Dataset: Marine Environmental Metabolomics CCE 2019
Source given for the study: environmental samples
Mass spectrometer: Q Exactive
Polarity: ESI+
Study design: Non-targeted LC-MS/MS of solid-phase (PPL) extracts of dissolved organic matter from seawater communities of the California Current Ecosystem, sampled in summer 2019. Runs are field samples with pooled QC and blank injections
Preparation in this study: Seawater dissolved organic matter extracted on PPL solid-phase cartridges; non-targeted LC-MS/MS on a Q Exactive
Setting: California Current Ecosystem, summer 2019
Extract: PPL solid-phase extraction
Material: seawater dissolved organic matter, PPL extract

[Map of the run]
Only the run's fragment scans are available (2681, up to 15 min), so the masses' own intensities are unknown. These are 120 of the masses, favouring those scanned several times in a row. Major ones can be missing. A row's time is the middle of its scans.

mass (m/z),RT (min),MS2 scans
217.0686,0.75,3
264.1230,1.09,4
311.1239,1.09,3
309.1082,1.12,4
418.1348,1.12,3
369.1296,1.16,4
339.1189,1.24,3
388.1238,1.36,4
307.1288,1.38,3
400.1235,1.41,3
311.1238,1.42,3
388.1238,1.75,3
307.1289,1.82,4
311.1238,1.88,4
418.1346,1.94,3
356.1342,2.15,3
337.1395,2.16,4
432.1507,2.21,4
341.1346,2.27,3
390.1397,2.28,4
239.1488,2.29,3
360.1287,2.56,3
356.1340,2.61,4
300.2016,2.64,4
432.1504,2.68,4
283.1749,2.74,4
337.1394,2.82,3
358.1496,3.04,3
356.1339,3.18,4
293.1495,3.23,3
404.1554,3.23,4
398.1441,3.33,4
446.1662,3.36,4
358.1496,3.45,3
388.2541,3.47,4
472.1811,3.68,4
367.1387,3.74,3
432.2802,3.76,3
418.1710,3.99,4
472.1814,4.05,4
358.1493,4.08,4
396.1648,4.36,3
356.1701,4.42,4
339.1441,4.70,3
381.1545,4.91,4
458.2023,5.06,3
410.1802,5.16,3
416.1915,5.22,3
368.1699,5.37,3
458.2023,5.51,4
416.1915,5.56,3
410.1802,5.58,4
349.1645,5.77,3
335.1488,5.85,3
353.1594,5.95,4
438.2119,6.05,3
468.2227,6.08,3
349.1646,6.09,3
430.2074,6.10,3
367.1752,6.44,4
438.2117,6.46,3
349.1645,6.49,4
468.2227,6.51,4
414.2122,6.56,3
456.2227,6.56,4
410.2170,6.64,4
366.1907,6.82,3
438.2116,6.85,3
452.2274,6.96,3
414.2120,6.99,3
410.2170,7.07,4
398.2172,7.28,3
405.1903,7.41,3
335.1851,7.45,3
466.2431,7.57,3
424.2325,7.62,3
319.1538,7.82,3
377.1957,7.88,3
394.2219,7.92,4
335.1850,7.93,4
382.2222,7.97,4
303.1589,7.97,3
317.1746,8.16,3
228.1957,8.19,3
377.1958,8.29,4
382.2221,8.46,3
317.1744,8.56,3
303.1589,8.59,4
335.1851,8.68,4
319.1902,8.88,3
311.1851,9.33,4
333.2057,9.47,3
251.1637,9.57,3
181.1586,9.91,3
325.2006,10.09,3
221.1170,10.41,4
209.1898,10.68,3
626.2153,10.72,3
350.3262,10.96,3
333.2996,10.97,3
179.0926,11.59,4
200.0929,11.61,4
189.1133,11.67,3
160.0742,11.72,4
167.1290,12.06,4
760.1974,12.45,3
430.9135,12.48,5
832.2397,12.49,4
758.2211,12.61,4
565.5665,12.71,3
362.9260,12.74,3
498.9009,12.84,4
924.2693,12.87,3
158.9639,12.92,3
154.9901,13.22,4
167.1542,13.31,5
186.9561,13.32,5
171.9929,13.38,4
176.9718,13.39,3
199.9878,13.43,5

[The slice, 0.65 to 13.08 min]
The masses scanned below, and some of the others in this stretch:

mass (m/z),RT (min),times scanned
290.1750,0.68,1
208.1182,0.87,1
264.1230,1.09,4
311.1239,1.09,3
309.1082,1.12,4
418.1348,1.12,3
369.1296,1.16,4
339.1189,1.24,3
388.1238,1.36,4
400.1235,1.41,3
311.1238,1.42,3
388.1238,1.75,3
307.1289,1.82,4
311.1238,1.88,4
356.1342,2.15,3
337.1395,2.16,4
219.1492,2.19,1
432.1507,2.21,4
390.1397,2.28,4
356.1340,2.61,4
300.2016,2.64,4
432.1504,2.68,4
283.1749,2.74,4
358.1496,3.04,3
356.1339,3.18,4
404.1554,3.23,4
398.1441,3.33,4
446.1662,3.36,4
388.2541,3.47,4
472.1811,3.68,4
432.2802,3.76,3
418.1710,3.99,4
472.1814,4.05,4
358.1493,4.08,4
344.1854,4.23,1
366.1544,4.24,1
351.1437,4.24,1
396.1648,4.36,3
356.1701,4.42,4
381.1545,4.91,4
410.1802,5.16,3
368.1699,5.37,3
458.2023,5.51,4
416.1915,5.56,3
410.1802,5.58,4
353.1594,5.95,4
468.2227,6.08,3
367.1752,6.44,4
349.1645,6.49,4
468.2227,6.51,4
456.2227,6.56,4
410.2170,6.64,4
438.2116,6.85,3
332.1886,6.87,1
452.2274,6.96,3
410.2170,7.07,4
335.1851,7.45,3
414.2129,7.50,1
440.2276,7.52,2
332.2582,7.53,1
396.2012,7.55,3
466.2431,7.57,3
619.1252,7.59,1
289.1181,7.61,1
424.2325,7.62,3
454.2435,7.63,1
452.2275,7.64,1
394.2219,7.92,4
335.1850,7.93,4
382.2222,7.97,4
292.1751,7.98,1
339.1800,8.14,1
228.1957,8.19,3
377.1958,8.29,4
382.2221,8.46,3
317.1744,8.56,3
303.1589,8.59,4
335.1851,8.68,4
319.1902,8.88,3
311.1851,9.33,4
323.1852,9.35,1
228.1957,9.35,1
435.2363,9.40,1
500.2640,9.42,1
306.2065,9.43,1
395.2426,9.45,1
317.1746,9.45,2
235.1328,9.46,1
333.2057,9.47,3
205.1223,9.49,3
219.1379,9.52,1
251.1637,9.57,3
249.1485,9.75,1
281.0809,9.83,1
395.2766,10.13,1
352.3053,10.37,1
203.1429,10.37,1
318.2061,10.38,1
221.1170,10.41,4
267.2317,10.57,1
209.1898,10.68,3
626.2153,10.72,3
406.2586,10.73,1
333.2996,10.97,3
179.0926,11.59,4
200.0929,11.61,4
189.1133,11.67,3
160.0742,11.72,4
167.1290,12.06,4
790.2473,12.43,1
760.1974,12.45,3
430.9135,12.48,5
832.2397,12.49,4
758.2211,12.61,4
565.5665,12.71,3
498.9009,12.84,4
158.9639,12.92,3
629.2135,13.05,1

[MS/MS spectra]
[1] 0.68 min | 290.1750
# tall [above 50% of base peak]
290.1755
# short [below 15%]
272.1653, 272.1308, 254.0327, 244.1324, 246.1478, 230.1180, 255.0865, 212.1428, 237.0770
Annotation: Ion formula C17H24NO3+; adduct and structure open.
Annotated peaks: 230.1180: C14H16NO2+ (C3H8O lost); 272.1653: C17H22NO2+ (H2O lost); 290.1755: C17H24NO3+ (precursor)

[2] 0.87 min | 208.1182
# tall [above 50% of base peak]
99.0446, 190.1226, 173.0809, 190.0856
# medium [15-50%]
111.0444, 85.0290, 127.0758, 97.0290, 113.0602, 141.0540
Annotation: Ion formula C8H18NO5+; adduct and structure open.
Annotated peaks: 85.0290: C4H5O2+; 97.0290: C5H5O2+; 99.0446: C5H7O2+; 111.0444: C6H7O2+; 113.0602: C6H9O2+; 127.0758: C7H11O2+; 141.0540: C7H9O3+; 173.0809: C8H13O4+ (H2O + NH3 lost)

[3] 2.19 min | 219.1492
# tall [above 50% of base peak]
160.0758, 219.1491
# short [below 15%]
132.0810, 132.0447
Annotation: C13H19N2O+; most likely C13H18N2O as [M+H]+. No structure assigned. Likely class: Indoles and derivatives.
Annotated peaks: 132.0447: C8H6NO+ (C5H13N lost); 132.0810: C9H10N+ (C4H9NO lost); 160.0758: C10H10NO+ (C3H9N lost); 219.1491: C13H19N2O+ (precursor)
Candidates, with the chance of each: Cinobufotenine, C[N+](C)(C)CCc1c[nH]c2ccc(O)cc12 as [M]+, p=18%; N-despropyl ropinirole, CCCNCCc1cccc2c1CC(=O)N2 as [M+H]+, p=3%; other, p=79%

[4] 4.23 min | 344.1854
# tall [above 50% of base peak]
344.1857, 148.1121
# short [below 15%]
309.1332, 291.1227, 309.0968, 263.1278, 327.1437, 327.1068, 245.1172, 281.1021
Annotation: Tentative composition C20H26NO4+.
Annotated peaks: 148.1121: C10H14N+ (C10H12O4 lost); 245.1172: C15H17O3+ (C5H9NO lost); 263.1278: C15H19O4+ (C5H7N lost); 344.1857: C20H26NO4+ (precursor)

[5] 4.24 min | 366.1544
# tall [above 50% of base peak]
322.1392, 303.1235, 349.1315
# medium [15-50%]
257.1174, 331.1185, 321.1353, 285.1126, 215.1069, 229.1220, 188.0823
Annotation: C18H24NO7+; most likely C18H20O7 as [M+NH4]+. No structure assigned.
Annotated peaks: 215.1069: C14H15O2+ (C4H9NO5 lost); 229.1220: C15H17O2+ (C3H7NO5 lost); 257.1174: C16H17O3+ (C2H7NO4 lost); 285.1126: C17H17O4+; 303.1235: C17H19O5+ (CH5NO2 lost); 331.1185: C18H19O6+ (H2O + NH3 lost)

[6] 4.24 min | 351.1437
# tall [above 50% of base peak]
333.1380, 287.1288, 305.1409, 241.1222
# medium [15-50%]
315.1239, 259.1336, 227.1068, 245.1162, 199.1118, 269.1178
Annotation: Neutral losses: 2 H2O to 315.1239, CH2O2 + H2O to 287.1288.

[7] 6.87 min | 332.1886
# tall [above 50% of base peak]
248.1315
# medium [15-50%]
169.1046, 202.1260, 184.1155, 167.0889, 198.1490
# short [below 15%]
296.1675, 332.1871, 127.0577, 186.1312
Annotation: C16H30NO4S+; most likely C16H29NO4S as [M+H]+. No structure assigned.
Annotated peaks: 127.0577: C7H11S+; 167.0889: C10H15S+ (C6H15NO4 lost); 169.1046: C10H17S+ (C6H13NO4 lost); 184.1155: C10H18NS+ (C6H12O4 lost); 186.1312: C10H20NS+ (C6H10O4 lost); 198.1490: C11H20NO2+ (C5H10O2S lost); 202.1260: C10H20NOS+ (C6H10O3 lost); 248.1315: C11H22NO3S+ (C5H8O lost); 332.1871: C16H30NO4S+ (precursor)

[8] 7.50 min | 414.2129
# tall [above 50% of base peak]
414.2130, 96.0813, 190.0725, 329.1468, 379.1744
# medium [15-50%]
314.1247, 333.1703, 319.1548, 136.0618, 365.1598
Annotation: Tentative composition C20H32NO8+. A better scan would help confirm this.
Annotated peaks: 314.1247: C14H20NO7+ (C6H12O lost); 319.1548: C18H23O5+; 329.1468: C15H23NO7+•; 333.1703: C19H25O5+; 365.1598: C19H25O7+; 414.2130: C20H32NO8+ (precursor)

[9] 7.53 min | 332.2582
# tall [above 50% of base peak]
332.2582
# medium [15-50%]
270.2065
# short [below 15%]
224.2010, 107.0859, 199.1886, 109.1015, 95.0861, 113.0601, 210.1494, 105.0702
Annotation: Tentative composition C21H34NO2+.
Annotated peaks: 95.0861: C7H11+; 105.0702: C8H9+; 107.0859: C8H11+; 109.1015: C8H13+; 113.0601: C6H9O2+; 210.1494: C12H20NO2+ (C9H14 lost); 224.2010: C14H26NO+ (C7H8O lost); 332.2582: C21H34NO2+ (precursor)

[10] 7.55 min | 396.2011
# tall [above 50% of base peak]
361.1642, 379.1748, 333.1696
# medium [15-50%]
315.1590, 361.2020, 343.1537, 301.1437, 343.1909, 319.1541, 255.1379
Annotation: C20H30NO7+; most likely C20H26O7 as [M+NH4]+. No structure assigned.
Annotated peaks: 255.1379: C17H19O2+; 301.1437: C18H21O4+; 315.1590: C19H23O4+; 319.1541: C18H23O5+ (C2H7NO2 lost); 333.1696: C19H25O5+ (CH5NO2 lost); 379.1748: C20H27O7+ (NH3 lost)

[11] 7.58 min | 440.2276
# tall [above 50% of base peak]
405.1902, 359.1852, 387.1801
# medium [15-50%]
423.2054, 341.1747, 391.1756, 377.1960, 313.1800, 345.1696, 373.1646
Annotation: C22H34NO8+; most likely C22H30O8 as [M+NH4]+. No structure assigned.
Annotated peaks: 313.1800: C20H25O3+; 341.1747: C21H25O4+; 345.1696: C20H25O5+; 359.1852: C21H27O5+; 373.1646: C21H25O6+; 377.1960: C21H29O6+ (CH5NO2 lost); 387.1801: C22H27O6+ (2 H2O + NH3 lost); 391.1756: C21H27O7+

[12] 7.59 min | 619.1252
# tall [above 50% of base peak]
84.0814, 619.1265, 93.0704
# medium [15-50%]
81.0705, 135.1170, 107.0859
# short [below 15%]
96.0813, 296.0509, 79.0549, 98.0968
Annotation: Small ions: 135.1170 C10H15+, 107.0859 C8H11+, 98.0968 C6H12N+, 96.0813 C6H10N+, 93.0704 C7H9+, 84.0814 C5H10N+, 81.0705 C6H9+, 79.0549 C6H7+. Possible markers: 84.0814 (lysine or pipecolate immonium).

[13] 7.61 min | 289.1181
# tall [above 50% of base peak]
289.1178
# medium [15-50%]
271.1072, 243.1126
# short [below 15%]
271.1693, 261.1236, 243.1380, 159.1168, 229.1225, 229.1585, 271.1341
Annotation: C15H17N2O4+; most likely C15H16N2O4 as [M+H]+. No structure assigned.
Annotated peaks: 159.1168: C12H15+ (C3H2N2O4 lost); 243.1126: C14H15N2O2+ (CH2O2 lost); 261.1236: C14H17N2O3+ (CO lost); 289.1178: C15H17N2O4+ (precursor)

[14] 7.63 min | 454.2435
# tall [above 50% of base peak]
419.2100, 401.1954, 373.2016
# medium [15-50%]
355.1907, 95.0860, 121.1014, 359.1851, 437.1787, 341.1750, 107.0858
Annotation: C23H36NO8+; most likely C23H32O8 as [M+NH4]+. No structure assigned.
Annotated peaks: 95.0860: C7H11+; 107.0858: C8H11+; 121.1014: C9H13+; 341.1750: C21H25O4+; 355.1907: C22H27O4+; 359.1851: C21H27O5+; 373.2016: C22H29O5+

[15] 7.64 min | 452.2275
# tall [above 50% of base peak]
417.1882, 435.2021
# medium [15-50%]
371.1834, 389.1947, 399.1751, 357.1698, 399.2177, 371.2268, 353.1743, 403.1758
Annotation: C23H34NO8+; most likely C23H30O8 as [M+NH4]+. No structure assigned.
Annotated peaks: 357.1698: C21H25O5+; 403.1758: C22H27O7+; 435.2021: C23H31O8+ (NH3 lost)

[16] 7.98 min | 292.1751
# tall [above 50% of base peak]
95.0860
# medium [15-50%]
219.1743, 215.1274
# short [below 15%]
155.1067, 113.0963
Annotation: Small ions: 155.1067 C9H15O2+, 113.0963 C7H13O+, 95.0860 C7H11+.

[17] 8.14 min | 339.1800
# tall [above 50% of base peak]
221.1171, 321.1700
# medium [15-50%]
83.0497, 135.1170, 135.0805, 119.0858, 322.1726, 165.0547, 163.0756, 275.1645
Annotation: C18H27O6+; most likely C18H26O6 as [M+H]+. No structure assigned.
Annotated peaks: 83.0497: C5H7O+; 119.0858: C9H11+; 135.0805: C9H11O+; 135.1170: C10H15+; 163.0756: C10H11O2+ (C8H16O4 lost); 165.0547: C9H9O3+ (C9H18O3 lost); 221.1171: C13H17O3+ (C5H10O3 lost); 275.1645: C17H23O3+ (CH2O2 + H2O lost); 321.1700: C18H25O5+ (H2O lost)

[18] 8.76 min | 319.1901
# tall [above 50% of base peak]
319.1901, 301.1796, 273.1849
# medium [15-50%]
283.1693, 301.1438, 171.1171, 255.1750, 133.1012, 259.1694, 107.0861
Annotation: Level 3: related to the [M+H]+ ion of 3,8,12,16-tetramethyl-7,18-dioxatricyclo[13.3.0.06,8]octadeca-2,11,15-trien-17-one, CC1=CCCC2(C)OC2CCC(C)=CC2OC(=O)C(C)=C2CC1, with +O -CH2 (+1.9793 Da). So [M+H]+ of C19H26O4. Treat the relationship as a lead only.
Annotated peaks: 107.0861: C8H11+; 133.1012: C10H13+ (C9H14O4 lost); 171.1171: C13H15+ (C6H12O4 lost); 255.1750: C18H23O+ (CH2O2 + H2O lost); 259.1694: C17H23O2+ (C2H4O2 lost); 273.1849: C18H25O2+ (CH2O2 lost); 283.1693: C19H23O2+ (2 H2O lost); 301.1796: C19H25O3+ (H2O lost); 319.1901: C19H27O4+ (precursor)

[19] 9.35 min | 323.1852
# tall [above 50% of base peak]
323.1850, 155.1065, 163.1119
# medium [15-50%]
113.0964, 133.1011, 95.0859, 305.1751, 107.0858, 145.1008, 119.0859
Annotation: Ion formula C18H27O5+; adduct and structure open.
Annotated peaks: 95.0859: C7H11+; 107.0858: C8H11+; 113.0964: C7H13O+; 119.0859: C9H11+; 133.1011: C10H13+ (C8H14O5 lost); 155.1065: C9H15O2+ (C9H12O3 lost); 163.1119: C11H15O+ (C7H12O4 lost); 305.1751: C18H25O4+ (H2O lost); 323.1850: C18H27O5+ (precursor)

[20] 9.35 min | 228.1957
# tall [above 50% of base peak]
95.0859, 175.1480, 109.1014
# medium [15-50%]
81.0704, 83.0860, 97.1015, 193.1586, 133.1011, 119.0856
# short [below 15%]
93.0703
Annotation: Ion formula C13H26NO2+; adduct and structure open. Likely class: Fatty Acyls.
Annotated peaks: 81.0704: C6H9+ (C7H17NO2 lost); 83.0860: C6H11+ (C7H15NO2 lost); 93.0703: C7H9+; 95.0859: C7H11+ (C6H15NO2 lost); 97.1015: C7H13+ (C6H13NO2 lost); 109.1014: C8H13+ (C5H13NO2 lost); 119.0856: C9H11+; 133.1011: C10H13+; 175.1480: C13H19+ (2 H2O + NH3 lost); 193.1586: C13H21O+ (H2O + NH3 lost)

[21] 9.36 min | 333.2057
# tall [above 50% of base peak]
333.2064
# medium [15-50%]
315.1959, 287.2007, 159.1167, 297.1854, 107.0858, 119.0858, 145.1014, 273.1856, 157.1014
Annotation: Level 3: related to the [M+H-H2O]+ ion of 7-hydroxy-10-(hydroxymethyl)-4,8,11,15-tetramethylbicyclo[11.2.0]pentadeca-4,8,14-trien-6-one, CC1=CC(=O)C(O)C(C)=CC(CO)C(C)CC2C=C(C)C2CC1, with +O2 (+31.9898 Da). That gives C20H29O4+. The formula is firmer than the structure.
Annotated peaks: 107.0858: C8H11+; 119.0858: C9H11+; 157.1014: C12H13+ (C8H16O4 lost); 159.1167: C12H15+ (C8H14O4 lost); 287.2007: C19H27O2+ (CH2O2 lost); 297.1854: C20H25O2+ (2 H2O lost); 315.1959: C20H27O3+ (H2O lost); 333.2064: C20H29O4+ (precursor)

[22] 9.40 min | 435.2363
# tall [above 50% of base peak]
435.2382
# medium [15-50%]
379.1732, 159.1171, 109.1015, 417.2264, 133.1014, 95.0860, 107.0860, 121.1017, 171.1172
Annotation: Tentative composition C24H35O7+. Another ion of the same compound would help confirm this.
Annotated peaks: 95.0860: C7H11+; 107.0860: C8H11+; 109.1015: C8H13+; 121.1017: C9H13+; 133.1014: C10H13+; 159.1171: C12H15+; 171.1172: C13H15+; 435.2382: C24H35O7+ (precursor)

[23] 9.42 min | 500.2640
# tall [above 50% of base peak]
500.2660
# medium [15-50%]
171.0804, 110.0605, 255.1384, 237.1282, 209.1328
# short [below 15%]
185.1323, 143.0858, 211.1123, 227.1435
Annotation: Ion formula C28H38NO7+; adduct and structure open.
Annotated peaks: 143.0858: C11H11+; 171.0804: C12H11O+; 185.1323: C14H17+; 209.1328: C16H17+; 211.1123: C15H15O+; 227.1435: C16H19O+; 237.1282: C17H17O+; 255.1384: C17H19O2+; 500.2660: C28H38NO7+ (precursor)

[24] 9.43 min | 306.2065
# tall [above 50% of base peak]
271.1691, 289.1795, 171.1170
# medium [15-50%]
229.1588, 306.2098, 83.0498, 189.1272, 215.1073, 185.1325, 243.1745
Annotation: C18H28NO3+; most likely C18H24O3 as [M+NH4]+. No structure assigned.
Annotated peaks: 83.0498: C5H7O+; 171.1170: C13H15+ (C5H13NO3 lost); 185.1325: C14H17+ (C4H11NO3 lost); 189.1272: C13H17O+ (C5H11NO2 lost); 229.1588: C16H21O+ (C2H7NO2 lost); 243.1745: C17H23O+ (CH5NO2 lost); 271.1691: C18H23O2+ (H2O + NH3 lost); 306.2098: C18H28NO3+ (precursor)

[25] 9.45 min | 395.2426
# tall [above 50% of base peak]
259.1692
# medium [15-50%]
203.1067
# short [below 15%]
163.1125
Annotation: Ion formula C22H35O6+; adduct and structure open.
Annotated peaks: 163.1125: C11H15O+; 203.1067: C13H15O2+ (C9H20O4 lost); 259.1692: C17H23O2+ (C5H12O4 lost)

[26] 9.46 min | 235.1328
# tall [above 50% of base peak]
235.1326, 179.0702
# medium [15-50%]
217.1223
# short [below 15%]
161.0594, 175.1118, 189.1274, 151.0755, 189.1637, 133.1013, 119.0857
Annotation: Ion formula C14H19O3+; adduct and structure open.
Annotated peaks: 119.0857: C9H11+ (C5H8O3 lost); 133.1013: C10H13+ (C4H6O3 lost); 151.0755: C9H11O2+ (C5H8O lost); 161.0594: C10H9O2+ (C4H10O lost); 175.1118: C12H15O+ (C2H4O2 lost); 179.0702: C10H11O3+ (C4H8 lost); 189.1274: C13H17O+ (CH2O2 lost); 217.1223: C14H17O2+ (H2O lost); 235.1326: C14H19O3+ (precursor)

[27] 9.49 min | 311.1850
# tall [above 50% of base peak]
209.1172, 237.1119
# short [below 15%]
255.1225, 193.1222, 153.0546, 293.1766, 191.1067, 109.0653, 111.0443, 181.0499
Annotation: Tentative composition C17H27O5+.
Annotated peaks: 109.0653: C7H9O+; 111.0443: C6H7O2+; 153.0546: C8H9O3+ (C9H18O2 lost); 181.0499: C9H9O4+ (C8H18O lost); 191.1067: C12H15O2+ (C5H12O3 lost); 193.1222: C12H17O2+ (C5H10O3 lost); 209.1172: C12H17O3+ (C5H10O2 lost); 237.1119: C13H17O4+ (C4H10O lost); 255.1225: C13H19O5+ (C4H8 lost)

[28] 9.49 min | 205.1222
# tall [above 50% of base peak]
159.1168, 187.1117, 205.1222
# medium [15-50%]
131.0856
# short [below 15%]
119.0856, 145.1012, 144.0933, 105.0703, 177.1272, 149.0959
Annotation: Ion formula C13H17O2+; adduct and structure open.
Annotated peaks: 105.0703: C8H9+ (C5H8O2 lost); 119.0856: C9H11+ (C4H6O2 lost); 131.0856: C10H11+ (C3H6O2 lost); 149.0959: C10H13O+ (C3H4O lost); 159.1168: C12H15+ (CH2O2 lost); 177.1272: C12H17O+ (CO lost); 187.1117: C13H15O+ (H2O lost); 205.1222: C13H17O2+ (precursor)

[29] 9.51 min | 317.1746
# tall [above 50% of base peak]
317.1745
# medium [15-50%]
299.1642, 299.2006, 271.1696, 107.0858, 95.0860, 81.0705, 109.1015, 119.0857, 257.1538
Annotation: Ion formula C19H25O4+; adduct and structure open.
Annotated peaks: 81.0705: C6H9+; 95.0860: C7H11+; 107.0858: C8H11+; 109.1015: C8H13+; 119.0857: C9H11+ (C10H14O4 lost); 257.1538: C17H21O2+ (C2H4O2 lost); 271.1696: C18H23O2+ (CH2O2 lost); 299.1642: C19H23O3+ (H2O lost); 317.1745: C19H25O4+ (precursor)

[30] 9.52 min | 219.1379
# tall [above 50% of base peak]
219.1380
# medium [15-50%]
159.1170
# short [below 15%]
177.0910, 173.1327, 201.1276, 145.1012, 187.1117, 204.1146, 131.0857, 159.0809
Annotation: Ion formula C14H19O2+; adduct and structure open.
Annotated peaks: 131.0857: C10H11+ (C4H8O2 lost); 159.0809: C11H11O+ (C3H8O lost); 159.1170: C12H15+ (C2H4O2 lost); 173.1327: C13H17+ (CH2O2 lost); 177.0910: C11H13O2+ (C3H6 lost); 187.1117: C13H15O+ (CH4O lost); 201.1276: C14H17O+ (H2O lost); 204.1146: C13H16O2+•; 219.1380: C14H19O2+ (precursor)

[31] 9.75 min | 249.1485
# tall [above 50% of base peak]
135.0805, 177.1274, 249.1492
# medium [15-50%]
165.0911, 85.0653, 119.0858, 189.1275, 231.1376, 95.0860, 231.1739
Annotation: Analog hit: Walleminone | C=C1CC(O)C(O)C(C)C(=O)CC2C1CC2(C)C | [M+H-H2O]+ | delta +13.9793 | +O -H2. That gives C15H21O3+. The link is tentative.
Annotated peaks: 95.0860: C7H11+ (C8H10O3 lost); 119.0858: C9H11+ (C6H10O3 lost); 135.0805: C9H11O+ (C6H10O2 lost); 165.0911: C10H13O2+ (C5H8O lost); 177.1274: C12H17O+ (C3H4O2 lost); 189.1275: C13H17O+ (C2H4O2 lost); 231.1376: C15H19O2+ (H2O lost); 249.1492: C15H21O3+ (precursor)

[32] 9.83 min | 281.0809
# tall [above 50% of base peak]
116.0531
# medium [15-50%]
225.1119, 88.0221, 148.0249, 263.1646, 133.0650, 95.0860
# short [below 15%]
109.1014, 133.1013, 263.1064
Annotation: C10H21N2OS3+; most likely C10H20N2OS3 as [M+H]+. No structure assigned.
Annotated peaks: 88.0221: C3H6NS+ (C7H15NOS2 lost); 95.0860: C7H11+ (C3H10N2OS3 lost); 109.1014: C8H13+ (C2H8N2OS3 lost); 116.0531: C5H10NS+ (C5H11NOS2 lost); 133.0650: C9H9O+; 133.1013: C10H13+; 148.0249: C5H10NS2+ (C5H11NOS lost)
Candidates for C10H20N2OS3 [M+H]+, with the chance of each: S-(diethylcarbamothioylsulfanyl) N,N-diethylcarbamothioate, CCN(CC)C(=O)SSC(=S)N(CC)CC, p=27%; other, p=73%

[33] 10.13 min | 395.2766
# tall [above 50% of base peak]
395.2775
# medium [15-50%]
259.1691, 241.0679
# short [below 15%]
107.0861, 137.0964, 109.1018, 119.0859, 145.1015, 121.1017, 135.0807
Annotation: Small ions: 137.0964 C9H13O+, 135.0807 C9H11O+, 121.1017 C9H13+, 119.0859 C9H11+, 109.1018 C8H13+, 107.0861 C8H11+.

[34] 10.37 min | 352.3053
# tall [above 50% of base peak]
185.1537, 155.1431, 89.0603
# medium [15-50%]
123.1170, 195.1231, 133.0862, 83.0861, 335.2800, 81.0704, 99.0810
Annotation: C18H42NO5+; most likely C18H38O5 as [M+NH4]+. No structure assigned. Likely class: Organooxygen compounds.
Annotated peaks: 81.0704: C6H9+; 83.0861: C6H11+; 99.0810: C6H11O+; 123.1170: C9H15+; 155.1431: C10H19O+; 185.1537: C11H21O2+; 195.1231: C8H19O5+ (C10H23N lost); 335.2800: C18H39O5+ (NH3 lost)
Candidates for C18H38O5 [M+NH4]+, with the chance of each: 2-[2-[2-(2-decoxyethoxy)ethoxy]ethoxy]ethanol, CCCCCCCCCCOCCOCCOCCOCCO, p=10%; other, p=90%

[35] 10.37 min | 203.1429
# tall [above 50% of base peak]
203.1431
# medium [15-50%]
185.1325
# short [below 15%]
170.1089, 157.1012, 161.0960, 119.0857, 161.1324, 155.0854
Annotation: Ion formula C14H19O+; adduct and structure open.
Annotated peaks: 119.0857: C9H11+ (C5H8O lost); 155.0854: C12H11+; 157.1012: C12H13+ (C2H6O lost); 161.0960: C11H13O+ (C3H6 lost); 161.1324: C12H17+ (C2H2O lost); 170.1089: C13H14+•; 185.1325: C14H17+ (H2O lost); 203.1431: C14H19O+ (precursor)

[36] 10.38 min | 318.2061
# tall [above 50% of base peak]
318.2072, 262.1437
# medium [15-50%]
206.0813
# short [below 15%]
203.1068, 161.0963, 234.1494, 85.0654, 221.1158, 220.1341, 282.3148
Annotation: Ion formula C19H28NO3+; adduct and structure open.
Annotated peaks: 85.0654: C5H9O+; 161.0963: C11H13O+ (C8H15NO2 lost); 203.1068: C13H15O2+ (C6H13NO lost); 206.0813: C11H12NO3+ (C8H16 lost); 220.1341: C13H18NO2+ (C6H10O lost); 234.1494: C14H20NO2+ (C5H8O lost); 262.1437: C15H20NO3+ (C4H8 lost); 318.2072: C19H28NO3+ (precursor)

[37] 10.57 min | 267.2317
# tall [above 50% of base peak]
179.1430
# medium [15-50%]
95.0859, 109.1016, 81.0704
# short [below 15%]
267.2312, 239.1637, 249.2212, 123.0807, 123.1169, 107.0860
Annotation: Tentative composition C17H31O2+.
Annotated peaks: 81.0704: C6H9+ (C11H22O2 lost); 95.0859: C7H11+ (C10H20O2 lost); 107.0860: C8H11+ (C9H20O2 lost); 109.1016: C8H13+ (C9H18O2 lost); 123.0807: C8H11O+ (C9H20O lost); 123.1169: C9H15+ (C8H16O2 lost); 179.1430: C12H19O+ (C5H12O lost); 249.2212: C17H29O+ (H2O lost); 267.2312: C17H31O2+ (precursor)

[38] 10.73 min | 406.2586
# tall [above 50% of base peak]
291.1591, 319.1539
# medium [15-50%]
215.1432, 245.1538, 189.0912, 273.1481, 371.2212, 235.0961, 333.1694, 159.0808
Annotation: C23H36NO5+; most likely C23H32O5 as [M+NH4]+. No structure assigned.
Annotated peaks: 159.0808: C11H11O+; 189.0912: C12H13O2+; 215.1432: C15H19O+ (C8H17NO4 lost); 235.0961: C13H15O4+ (C10H21NO lost); 245.1538: C16H21O2+ (C7H15NO3 lost); 291.1591: C17H23O4+ (C6H13NO lost); 319.1539: C18H23O5+ (C5H13N lost); 333.1694: C19H25O5+ (C4H11N lost)

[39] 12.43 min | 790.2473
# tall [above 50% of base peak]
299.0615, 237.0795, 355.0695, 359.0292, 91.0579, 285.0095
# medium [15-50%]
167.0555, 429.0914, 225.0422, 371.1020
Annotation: Reads as siloxane background ion.

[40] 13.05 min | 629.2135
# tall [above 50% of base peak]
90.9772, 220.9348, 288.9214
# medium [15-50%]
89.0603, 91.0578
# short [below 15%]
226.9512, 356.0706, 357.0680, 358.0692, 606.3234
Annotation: Small ions: 89.0603 C4H9O2+. Possible markers: 89.0603 (polyethylene glycol unit).

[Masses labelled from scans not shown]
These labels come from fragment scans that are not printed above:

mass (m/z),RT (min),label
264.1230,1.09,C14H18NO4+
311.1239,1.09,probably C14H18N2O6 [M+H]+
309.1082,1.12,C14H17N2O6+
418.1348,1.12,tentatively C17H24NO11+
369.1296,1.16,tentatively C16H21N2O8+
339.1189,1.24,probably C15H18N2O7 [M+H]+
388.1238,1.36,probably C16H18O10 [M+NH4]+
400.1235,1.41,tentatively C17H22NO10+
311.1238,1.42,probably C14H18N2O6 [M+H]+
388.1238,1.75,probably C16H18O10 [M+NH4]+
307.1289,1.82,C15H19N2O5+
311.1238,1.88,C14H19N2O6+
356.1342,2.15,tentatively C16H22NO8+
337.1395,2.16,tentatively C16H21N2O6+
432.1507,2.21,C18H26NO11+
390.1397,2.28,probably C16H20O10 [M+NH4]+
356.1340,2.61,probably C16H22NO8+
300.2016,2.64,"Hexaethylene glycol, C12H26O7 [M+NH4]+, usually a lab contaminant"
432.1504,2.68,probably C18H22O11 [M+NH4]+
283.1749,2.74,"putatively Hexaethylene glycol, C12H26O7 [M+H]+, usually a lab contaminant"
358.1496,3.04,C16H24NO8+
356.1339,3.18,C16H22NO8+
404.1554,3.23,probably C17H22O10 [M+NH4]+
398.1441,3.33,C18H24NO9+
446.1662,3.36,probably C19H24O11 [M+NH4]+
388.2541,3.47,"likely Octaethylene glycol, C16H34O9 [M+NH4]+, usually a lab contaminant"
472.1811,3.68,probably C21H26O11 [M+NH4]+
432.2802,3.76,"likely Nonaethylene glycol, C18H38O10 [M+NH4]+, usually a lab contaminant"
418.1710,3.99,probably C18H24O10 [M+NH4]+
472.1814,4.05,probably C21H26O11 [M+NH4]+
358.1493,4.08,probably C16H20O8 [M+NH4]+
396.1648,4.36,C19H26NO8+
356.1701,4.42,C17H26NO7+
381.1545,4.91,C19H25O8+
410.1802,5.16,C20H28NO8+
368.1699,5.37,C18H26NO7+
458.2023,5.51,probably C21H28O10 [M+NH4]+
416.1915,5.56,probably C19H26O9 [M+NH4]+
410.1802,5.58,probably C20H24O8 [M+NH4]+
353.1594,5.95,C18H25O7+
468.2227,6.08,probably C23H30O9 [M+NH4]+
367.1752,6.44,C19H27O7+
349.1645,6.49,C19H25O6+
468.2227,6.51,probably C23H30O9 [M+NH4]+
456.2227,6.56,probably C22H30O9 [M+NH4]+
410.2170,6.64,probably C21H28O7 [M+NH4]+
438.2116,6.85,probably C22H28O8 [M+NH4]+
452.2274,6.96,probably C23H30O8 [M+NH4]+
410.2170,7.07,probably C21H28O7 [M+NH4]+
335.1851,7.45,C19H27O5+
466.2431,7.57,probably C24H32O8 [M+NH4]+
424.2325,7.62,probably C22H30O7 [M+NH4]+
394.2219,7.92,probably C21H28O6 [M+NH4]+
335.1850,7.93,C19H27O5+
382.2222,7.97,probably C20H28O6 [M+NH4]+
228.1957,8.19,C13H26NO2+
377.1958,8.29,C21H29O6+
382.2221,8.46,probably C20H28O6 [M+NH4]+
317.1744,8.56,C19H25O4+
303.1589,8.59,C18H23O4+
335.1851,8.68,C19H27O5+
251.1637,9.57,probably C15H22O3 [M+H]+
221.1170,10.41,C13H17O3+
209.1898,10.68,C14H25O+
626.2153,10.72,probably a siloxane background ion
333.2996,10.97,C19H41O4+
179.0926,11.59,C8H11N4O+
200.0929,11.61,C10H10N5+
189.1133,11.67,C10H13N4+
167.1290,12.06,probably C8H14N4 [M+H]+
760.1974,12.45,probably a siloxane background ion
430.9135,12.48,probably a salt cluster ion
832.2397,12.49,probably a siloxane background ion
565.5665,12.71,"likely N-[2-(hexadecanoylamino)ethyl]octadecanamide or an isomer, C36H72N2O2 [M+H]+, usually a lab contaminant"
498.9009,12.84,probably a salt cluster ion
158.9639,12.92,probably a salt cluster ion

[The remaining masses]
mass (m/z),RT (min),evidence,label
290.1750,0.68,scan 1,C17H24NO3+
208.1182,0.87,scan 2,C8H18NO5+
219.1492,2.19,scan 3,probably C13H18N2O [M+H]+
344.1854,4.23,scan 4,tentatively C20H26NO4+
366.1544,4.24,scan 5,probably C18H20O7 [M+NH4]+
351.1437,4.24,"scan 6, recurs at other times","no label (perhaps background, or a peak's tail)"
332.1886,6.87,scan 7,probably C16H29NO4S [M+H]+
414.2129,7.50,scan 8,tentatively C20H32NO8+
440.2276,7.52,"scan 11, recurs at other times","probably C22H30O8 [M+NH4]+ (perhaps background, or a peak's tail)"
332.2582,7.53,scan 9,tentatively C21H34NO2+
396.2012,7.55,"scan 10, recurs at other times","probably C20H26O7 [M+NH4]+ (perhaps background, or a peak's tail)"
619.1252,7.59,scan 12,no label
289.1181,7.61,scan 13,probably C15H16N2O4 [M+H]+
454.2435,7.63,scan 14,probably C23H32O8 [M+NH4]+
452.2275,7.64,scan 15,probably C23H30O8 [M+NH4]+
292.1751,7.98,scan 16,no label
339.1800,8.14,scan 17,probably C18H26O6 [M+H]+
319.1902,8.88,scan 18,probably C19H26O4 [M+H]+
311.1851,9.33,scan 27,tentatively C17H27O5+
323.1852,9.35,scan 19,C18H27O5+
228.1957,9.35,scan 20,C13H26NO2+
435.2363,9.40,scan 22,tentatively C24H35O7+
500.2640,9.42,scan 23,C28H38NO7+
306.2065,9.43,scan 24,probably C18H24O3 [M+NH4]+
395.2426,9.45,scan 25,C22H35O6+
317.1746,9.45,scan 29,C19H25O4+
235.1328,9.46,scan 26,C14H19O3+
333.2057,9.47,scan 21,C20H29O4+
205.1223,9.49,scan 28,C13H17O2+
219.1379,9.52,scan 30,C14H19O2+
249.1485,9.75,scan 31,C15H21O3+
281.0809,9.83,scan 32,probably C10H20N2OS3 [M+H]+
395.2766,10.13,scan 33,no label
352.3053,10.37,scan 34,probably C18H38O5 [M+NH4]+
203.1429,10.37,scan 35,C14H19O+
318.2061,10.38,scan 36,C19H28NO3+
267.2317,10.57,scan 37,tentatively C17H31O2+
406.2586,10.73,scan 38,probably C23H32O5 [M+NH4]+
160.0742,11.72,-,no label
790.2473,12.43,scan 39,probably a siloxane background ion
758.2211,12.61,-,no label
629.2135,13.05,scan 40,no label